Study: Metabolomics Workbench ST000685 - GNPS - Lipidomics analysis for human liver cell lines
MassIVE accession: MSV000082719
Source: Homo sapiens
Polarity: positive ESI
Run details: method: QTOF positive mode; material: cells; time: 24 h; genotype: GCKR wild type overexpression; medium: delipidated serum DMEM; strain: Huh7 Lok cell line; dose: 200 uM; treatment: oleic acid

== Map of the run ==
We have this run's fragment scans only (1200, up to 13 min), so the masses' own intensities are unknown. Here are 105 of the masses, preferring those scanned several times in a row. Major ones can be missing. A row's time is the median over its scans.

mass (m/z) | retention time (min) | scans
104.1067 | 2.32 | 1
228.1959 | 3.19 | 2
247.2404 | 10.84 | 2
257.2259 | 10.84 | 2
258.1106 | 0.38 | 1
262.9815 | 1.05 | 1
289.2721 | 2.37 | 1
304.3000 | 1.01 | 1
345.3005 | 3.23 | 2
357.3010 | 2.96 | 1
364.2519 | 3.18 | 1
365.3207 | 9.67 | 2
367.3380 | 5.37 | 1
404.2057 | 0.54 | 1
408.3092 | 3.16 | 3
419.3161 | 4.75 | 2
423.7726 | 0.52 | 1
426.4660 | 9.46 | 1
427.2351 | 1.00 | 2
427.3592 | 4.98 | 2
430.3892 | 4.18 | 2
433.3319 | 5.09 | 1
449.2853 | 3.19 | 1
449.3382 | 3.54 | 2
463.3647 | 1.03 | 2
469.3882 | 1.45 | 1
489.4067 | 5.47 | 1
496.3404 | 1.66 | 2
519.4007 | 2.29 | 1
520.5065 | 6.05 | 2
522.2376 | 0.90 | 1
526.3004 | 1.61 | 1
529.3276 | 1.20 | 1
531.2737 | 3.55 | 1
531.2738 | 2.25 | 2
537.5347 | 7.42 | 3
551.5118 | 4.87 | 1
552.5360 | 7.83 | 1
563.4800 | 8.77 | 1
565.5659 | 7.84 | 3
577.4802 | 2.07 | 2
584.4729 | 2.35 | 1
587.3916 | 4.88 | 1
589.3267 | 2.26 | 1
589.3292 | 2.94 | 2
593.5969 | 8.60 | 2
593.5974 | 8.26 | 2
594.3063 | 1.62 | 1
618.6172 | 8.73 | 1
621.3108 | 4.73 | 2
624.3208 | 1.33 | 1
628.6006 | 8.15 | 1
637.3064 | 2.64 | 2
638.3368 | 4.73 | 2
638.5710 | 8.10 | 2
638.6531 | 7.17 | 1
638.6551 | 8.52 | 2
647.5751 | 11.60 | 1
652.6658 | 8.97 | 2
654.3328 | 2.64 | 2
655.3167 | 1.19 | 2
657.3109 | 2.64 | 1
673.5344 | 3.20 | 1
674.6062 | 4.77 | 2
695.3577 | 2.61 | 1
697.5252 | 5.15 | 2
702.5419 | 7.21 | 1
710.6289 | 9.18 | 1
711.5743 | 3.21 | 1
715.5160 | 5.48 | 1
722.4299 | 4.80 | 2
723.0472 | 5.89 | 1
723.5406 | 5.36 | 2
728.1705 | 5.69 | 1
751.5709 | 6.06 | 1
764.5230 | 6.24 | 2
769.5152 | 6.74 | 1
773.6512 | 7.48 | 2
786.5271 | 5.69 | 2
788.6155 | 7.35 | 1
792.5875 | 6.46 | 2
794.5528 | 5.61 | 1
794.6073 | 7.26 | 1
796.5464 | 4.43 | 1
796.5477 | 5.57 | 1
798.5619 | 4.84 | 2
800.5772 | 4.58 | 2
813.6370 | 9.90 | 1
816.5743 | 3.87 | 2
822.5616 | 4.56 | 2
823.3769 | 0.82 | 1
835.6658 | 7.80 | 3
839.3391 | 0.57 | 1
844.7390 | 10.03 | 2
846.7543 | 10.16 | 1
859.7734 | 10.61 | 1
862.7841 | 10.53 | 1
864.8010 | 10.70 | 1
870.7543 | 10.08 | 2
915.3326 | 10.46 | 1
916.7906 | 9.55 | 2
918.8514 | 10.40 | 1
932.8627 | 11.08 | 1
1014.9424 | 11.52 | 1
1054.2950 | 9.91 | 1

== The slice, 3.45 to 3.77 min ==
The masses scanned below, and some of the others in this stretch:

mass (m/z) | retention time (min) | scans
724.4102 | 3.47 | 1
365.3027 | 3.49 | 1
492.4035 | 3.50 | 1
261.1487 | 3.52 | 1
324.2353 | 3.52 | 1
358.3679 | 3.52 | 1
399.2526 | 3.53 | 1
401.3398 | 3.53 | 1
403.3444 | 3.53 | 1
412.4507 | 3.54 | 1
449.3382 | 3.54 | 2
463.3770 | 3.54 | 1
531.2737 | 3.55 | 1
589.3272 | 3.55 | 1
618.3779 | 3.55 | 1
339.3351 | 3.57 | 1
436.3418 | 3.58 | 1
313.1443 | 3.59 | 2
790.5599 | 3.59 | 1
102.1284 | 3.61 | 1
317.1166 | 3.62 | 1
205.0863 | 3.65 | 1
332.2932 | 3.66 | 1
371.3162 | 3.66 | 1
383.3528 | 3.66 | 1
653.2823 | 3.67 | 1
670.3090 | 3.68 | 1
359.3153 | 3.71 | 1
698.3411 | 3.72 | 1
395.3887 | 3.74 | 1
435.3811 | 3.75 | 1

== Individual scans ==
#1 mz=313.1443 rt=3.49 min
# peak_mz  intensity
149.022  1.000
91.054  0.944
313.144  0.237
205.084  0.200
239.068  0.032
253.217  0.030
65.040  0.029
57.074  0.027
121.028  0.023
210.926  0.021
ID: [M+H]+ of C19H20O4: Benzyl butyl phthalate, CCCCOC(=O)c1ccccc1C(=O)OCc1ccccc1, or an isomer much like it. (p = 0.96).
Chance of each structure for C19H20O4 [M+H]+:
0.42 Benzyl butyl phthalate, CCCCOC(=O)c1ccccc1C(=O)OCc1ccccc1
0.58 something else
Annotated peaks:
91.054 C7H7+
149.022 C8H5O3+ loss of C11H16O
205.084 C12H13O3+ loss of C7H8O
313.144 C19H21O4+ (precursor)

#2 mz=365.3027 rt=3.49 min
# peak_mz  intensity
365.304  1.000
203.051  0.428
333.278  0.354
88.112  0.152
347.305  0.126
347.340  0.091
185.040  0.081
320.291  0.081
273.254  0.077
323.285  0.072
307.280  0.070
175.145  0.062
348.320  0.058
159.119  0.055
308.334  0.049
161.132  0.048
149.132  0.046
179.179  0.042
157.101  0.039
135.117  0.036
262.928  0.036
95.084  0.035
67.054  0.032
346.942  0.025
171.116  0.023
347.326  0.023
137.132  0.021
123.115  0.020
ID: By mass alone: 161.132 C12H17+, 157.101 C12H13+, 149.132 C11H17+, 135.117 C10H15+, 88.112 C5H14N+, 67.054 C5H7+. No formula scored well. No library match.

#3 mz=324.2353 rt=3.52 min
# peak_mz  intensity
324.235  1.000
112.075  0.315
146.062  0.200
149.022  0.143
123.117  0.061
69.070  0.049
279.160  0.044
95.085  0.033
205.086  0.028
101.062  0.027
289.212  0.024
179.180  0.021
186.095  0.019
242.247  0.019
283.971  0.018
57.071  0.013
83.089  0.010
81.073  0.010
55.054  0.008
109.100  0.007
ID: By mass alone: 123.117 C9H15+, 95.085 C7H11+, 69.070 C5H9+. No formula scored well. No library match.

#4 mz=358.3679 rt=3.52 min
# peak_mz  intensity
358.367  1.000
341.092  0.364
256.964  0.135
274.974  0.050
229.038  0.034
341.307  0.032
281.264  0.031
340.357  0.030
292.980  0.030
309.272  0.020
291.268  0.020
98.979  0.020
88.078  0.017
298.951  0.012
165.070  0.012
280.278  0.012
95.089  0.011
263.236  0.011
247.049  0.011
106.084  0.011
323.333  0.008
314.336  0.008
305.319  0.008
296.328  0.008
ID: Best ion formula, uncertain: C22H48NO2+.

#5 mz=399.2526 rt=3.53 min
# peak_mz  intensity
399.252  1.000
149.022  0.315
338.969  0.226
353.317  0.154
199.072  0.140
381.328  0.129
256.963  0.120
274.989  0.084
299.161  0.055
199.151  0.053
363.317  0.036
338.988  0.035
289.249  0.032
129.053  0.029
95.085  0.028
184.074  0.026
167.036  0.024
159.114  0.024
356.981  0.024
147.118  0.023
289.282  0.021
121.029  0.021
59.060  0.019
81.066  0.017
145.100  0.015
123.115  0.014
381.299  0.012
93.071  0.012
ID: Best ion formula, uncertain: C18H40O7P+. The call may need more than this one scan.

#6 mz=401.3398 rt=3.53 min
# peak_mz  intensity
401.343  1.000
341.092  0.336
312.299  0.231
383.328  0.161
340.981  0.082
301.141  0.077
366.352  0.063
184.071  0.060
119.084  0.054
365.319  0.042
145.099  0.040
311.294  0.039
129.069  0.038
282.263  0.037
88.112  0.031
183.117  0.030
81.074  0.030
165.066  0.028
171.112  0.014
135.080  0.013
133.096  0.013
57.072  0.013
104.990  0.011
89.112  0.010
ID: Composition C27H45O2+; not identified further. This scan alone may not settle the call.

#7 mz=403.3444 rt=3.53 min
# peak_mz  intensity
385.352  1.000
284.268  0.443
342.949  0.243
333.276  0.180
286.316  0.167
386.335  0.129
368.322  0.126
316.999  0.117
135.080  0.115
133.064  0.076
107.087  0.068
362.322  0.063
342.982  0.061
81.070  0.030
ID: Best ion formula, uncertain: C23H47O5+. This scan alone may not settle the call.

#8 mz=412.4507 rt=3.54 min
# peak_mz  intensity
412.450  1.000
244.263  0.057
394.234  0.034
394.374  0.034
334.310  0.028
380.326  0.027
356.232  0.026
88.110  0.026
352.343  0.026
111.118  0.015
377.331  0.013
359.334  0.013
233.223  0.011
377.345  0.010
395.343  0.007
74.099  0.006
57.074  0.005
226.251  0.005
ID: Best ion formula, uncertain: C27H58NO+.

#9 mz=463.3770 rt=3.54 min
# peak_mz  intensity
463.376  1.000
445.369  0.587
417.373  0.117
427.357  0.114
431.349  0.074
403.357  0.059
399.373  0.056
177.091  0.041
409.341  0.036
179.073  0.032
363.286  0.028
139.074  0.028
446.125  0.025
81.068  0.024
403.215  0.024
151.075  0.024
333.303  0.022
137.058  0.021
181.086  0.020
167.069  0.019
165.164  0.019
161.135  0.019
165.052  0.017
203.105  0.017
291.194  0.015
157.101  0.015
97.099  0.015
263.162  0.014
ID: Likely formula C29H50O4 ([M+H]+, ion C29H51O4+). (p = 0.82).
Chance of each structure for C29H50O4 [M+H]+:
0.12 CC1=C(C)C(=O)C2(CCC(C)(O)CCCC(C)CCCC(C)CCCC(C)C)OC2(C)C1=O
0.11 Alpha-Tocospiro A, CC(=O)C1(O)C(C)=C(C)C(=O)C12CCC(C)(CCCC(C)CCCC(C)CCCC(C)C)O2
0.11 CC1=C(CCC(C)(O)CCCC(C)CCCC(C)CCCC(C)C)C(=O)C2(C)OC2(C)C1=O
0.05 CC(=O)C12OC(C)(CCCC(C)CCCC(C)CCCC(C)C)CCC1(O)C(=O)C(C)=C2C
0.03 CC1=C2CCC(C)(CCCC(C)CCCC(C)CCCC(C)C)OC23OC3(C)C(C)(O)C1=O
0.58 something else
Annotated peaks:
139.074 C8H11O2+
151.075 C9H11O2+
177.091 C11H13O2+
403.357 C27H47O2+ loss of C2H4O2
417.373 C28H49O2+ loss of CH2O2
427.357 C29H47O2+ loss of 2 H2O
431.349 C28H47O3+ loss of CH4O
445.369 C29H49O3+ loss of H2O
463.376 C29H51O4+ (precursor)

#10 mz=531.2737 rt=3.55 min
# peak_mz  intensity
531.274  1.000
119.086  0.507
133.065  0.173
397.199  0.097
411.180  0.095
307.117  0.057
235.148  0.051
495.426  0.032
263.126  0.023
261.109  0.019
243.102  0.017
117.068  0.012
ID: Tentative formulas, best first: C33H39O6+, score 0.54. If C33H39O6+: fragments: 411.180 C24H27O6+, 397.199 C24H29O5+, 307.117 C16H19O6+, 263.126 C15H19O4+, 235.148 C18H19+, 133.065 C9H9O+, 119.086 C9H11+. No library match.

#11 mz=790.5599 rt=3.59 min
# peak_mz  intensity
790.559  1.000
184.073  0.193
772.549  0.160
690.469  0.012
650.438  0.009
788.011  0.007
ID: Best ion formula, uncertain: C42H81NO10P+. (p = 0.90).
Annotated peaks:
184.073 C5H15NO4P+
650.438 C33H65NO9P+ loss of C9H16O
690.469 C36H69NO9P+ loss of C6H12O
772.549 C42H79NO9P+ loss of H2O
790.559 C42H81NO10P+ (precursor)

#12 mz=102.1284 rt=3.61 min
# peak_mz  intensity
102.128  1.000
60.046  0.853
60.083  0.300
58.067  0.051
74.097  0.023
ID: Best ion formula, uncertain: C6H16N+.

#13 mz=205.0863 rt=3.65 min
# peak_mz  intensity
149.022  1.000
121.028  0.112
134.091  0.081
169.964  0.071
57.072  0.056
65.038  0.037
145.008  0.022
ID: Composition C12H13O3+; not identified further. (p = 1.00). Likely class: Benzene and substituted derivatives.
Annotated peaks:
121.028 C7H5O2+ loss of C5H8O
149.022 C8H5O3+ loss of C4H8

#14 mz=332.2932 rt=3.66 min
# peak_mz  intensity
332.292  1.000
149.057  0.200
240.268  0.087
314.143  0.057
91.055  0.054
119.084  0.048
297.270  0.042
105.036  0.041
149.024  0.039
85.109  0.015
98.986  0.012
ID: Composition C20H39NNaO+; not identified further. This ion alone may not settle the call.

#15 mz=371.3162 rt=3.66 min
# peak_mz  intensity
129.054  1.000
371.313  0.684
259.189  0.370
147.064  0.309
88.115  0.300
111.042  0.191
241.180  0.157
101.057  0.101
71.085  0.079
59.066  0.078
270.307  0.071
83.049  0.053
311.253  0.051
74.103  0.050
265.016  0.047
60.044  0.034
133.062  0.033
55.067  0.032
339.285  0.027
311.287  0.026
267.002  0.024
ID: Likely Di(2-ethylhexyl) adipate, CCCCC(CC)COC(=O)CCCCC(=O)OCC(CC)CCCC (C22H42O4, [M+H]+). This scan alone may not settle the call. (p = 0.84).
Chance of each structure for C22H42O4 [M+H]+:
0.84 Di(2-ethylhexyl) adipate, CCCCC(CC)COC(=O)CCCCC(=O)OCC(CC)CCCC
0.03 Dioctyl adipate, CCCCCCCCOC(=O)CCCCC(=O)OCCCCCCCC
0.13 something else
Annotated peaks:
71.085 C5H11+
83.049 C5H7O+
129.054 C6H9O3+
241.180 C14H25O3+ from *C(=O)CCCCC(=O)OCC(CC)CCCC
259.189 C14H27O4+ from *OC(=O)CCCCC(=O)OCC(CC)CCCC
371.313 C22H43O4+ (precursor)

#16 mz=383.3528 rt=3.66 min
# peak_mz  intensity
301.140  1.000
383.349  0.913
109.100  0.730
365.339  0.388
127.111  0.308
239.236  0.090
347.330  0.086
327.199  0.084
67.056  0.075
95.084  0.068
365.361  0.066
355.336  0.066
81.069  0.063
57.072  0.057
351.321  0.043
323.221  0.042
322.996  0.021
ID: Best ion formula, uncertain: C24H47O3+. (p = 0.81).
Chance of each structure for C24H46O3 [M+H]+:
0.04 CCC=CCC(O)CCOC(=O)CCCCCCCCCCCCCCC (in silico)
0.04 4-(oxolan-2-yl)butan-2-yl hexadecanoate, CCCCCCCCCCCCCCCC(=O)OC(C)CCC1CCCO1
0.03 CCCCCCCCCCCCCCCC(=O)OC1CCC(C)OC1(C)C (in silico)
0.89 something else
Annotated peaks:
81.069 C6H9+
109.100 C8H13+
127.111 C8H15O+
239.236 C16H31O+ loss of C8H16O2
347.330 C24H43O+ loss of 2 H2O
365.339 C24H45O2+ loss of H2O
383.349 C24H47O3+ (precursor)

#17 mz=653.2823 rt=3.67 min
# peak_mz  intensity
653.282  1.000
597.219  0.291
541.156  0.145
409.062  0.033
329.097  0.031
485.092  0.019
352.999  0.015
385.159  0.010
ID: Mass differences fit C4H8 to 597.219. Tentative formulas, best first: C32H45O14+, score 0.28. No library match.

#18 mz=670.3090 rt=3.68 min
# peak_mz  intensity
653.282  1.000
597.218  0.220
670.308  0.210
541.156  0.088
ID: Mass differences fit NH3 to 653.282. Tentative formulas, best first: C32H48NO14+, score 0.42; C36H45N3NaO8+, score 0.09. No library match.

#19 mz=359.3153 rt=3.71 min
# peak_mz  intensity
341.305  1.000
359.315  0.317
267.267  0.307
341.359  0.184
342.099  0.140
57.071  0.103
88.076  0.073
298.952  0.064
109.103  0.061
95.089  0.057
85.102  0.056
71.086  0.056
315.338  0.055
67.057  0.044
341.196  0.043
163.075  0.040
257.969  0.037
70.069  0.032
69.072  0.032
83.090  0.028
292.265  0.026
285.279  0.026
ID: Probably MG 18:0, C21H42O4, as [M+H]+. This scan alone may not settle the call. (p = 0.70).
Annotated peaks:
85.102 C6H13+
267.267 C18H35O+ loss of C3H8O3
341.305 C21H41O3+ loss of H2O
359.315 C21H43O4+ (precursor)

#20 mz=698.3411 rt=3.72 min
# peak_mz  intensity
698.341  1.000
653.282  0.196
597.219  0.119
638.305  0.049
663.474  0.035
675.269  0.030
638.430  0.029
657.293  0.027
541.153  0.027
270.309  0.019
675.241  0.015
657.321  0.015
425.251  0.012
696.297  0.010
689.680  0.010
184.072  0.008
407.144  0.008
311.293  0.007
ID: Formula only (level 4): C37H41F2N9O3, [M+H]+.
Annotated peaks:
541.153 C27H19F2N8O3+ loss of C10H23N
597.219 C31H27F2N8O3+ loss of C6H15N
638.305 C36H38F2N7O2+ loss of CH4N2O
653.282 C35H35F2N8O3+ loss of C2H7N
657.293 C34H37F2N9O3+•
698.341 C37H42F2N9O3+ (precursor)

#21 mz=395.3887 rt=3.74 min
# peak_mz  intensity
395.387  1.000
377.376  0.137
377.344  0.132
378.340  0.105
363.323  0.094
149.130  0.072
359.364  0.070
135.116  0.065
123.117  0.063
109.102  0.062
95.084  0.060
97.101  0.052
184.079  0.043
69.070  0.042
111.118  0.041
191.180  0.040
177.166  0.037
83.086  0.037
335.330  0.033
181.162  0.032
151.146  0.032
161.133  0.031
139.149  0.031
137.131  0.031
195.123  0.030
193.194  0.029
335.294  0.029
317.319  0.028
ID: Composition C26H51O2+; not identified further.

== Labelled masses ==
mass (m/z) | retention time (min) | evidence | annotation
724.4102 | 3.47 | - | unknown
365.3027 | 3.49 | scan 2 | unknown
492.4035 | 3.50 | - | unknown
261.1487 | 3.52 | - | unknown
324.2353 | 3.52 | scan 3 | unknown
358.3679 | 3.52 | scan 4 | tentatively C22H48NO2+
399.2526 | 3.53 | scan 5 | tentatively C18H40O7P+
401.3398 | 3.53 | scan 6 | probably C27H45O2+
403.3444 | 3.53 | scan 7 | tentatively C23H47O5+
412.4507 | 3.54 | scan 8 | tentatively C27H58NO+
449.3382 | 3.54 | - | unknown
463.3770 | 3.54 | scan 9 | probably C29H50O4 [M+H]+
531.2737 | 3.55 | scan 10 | unknown
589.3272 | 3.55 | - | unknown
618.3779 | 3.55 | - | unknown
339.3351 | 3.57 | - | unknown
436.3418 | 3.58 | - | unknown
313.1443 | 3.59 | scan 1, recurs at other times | Benzyl butyl phthalate or an isomer, C19H20O4 [M+H]+, usually a lab contaminant (perhaps background, or a peak's tail)
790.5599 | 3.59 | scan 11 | tentatively C42H81NO10P+
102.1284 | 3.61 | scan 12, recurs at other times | tentatively C6H16N+ (perhaps background, or a peak's tail)
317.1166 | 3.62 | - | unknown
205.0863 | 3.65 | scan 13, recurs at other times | C12H13O3+ (perhaps background, or a peak's tail)
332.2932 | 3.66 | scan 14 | probably C20H39NNaO+
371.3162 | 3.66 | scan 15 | likely Di(2-ethylhexyl) adipate, C22H42O4 [M+H]+, usually a lab contaminant
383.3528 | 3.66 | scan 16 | tentatively C24H47O3+
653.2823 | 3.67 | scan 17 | unknown
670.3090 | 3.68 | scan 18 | unknown
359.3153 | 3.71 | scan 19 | likely MG 18:0, C21H42O4 [M+H]+
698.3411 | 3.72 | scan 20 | probably C37H41F2N9O3 [M+H]+
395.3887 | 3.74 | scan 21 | probably C26H51O2+
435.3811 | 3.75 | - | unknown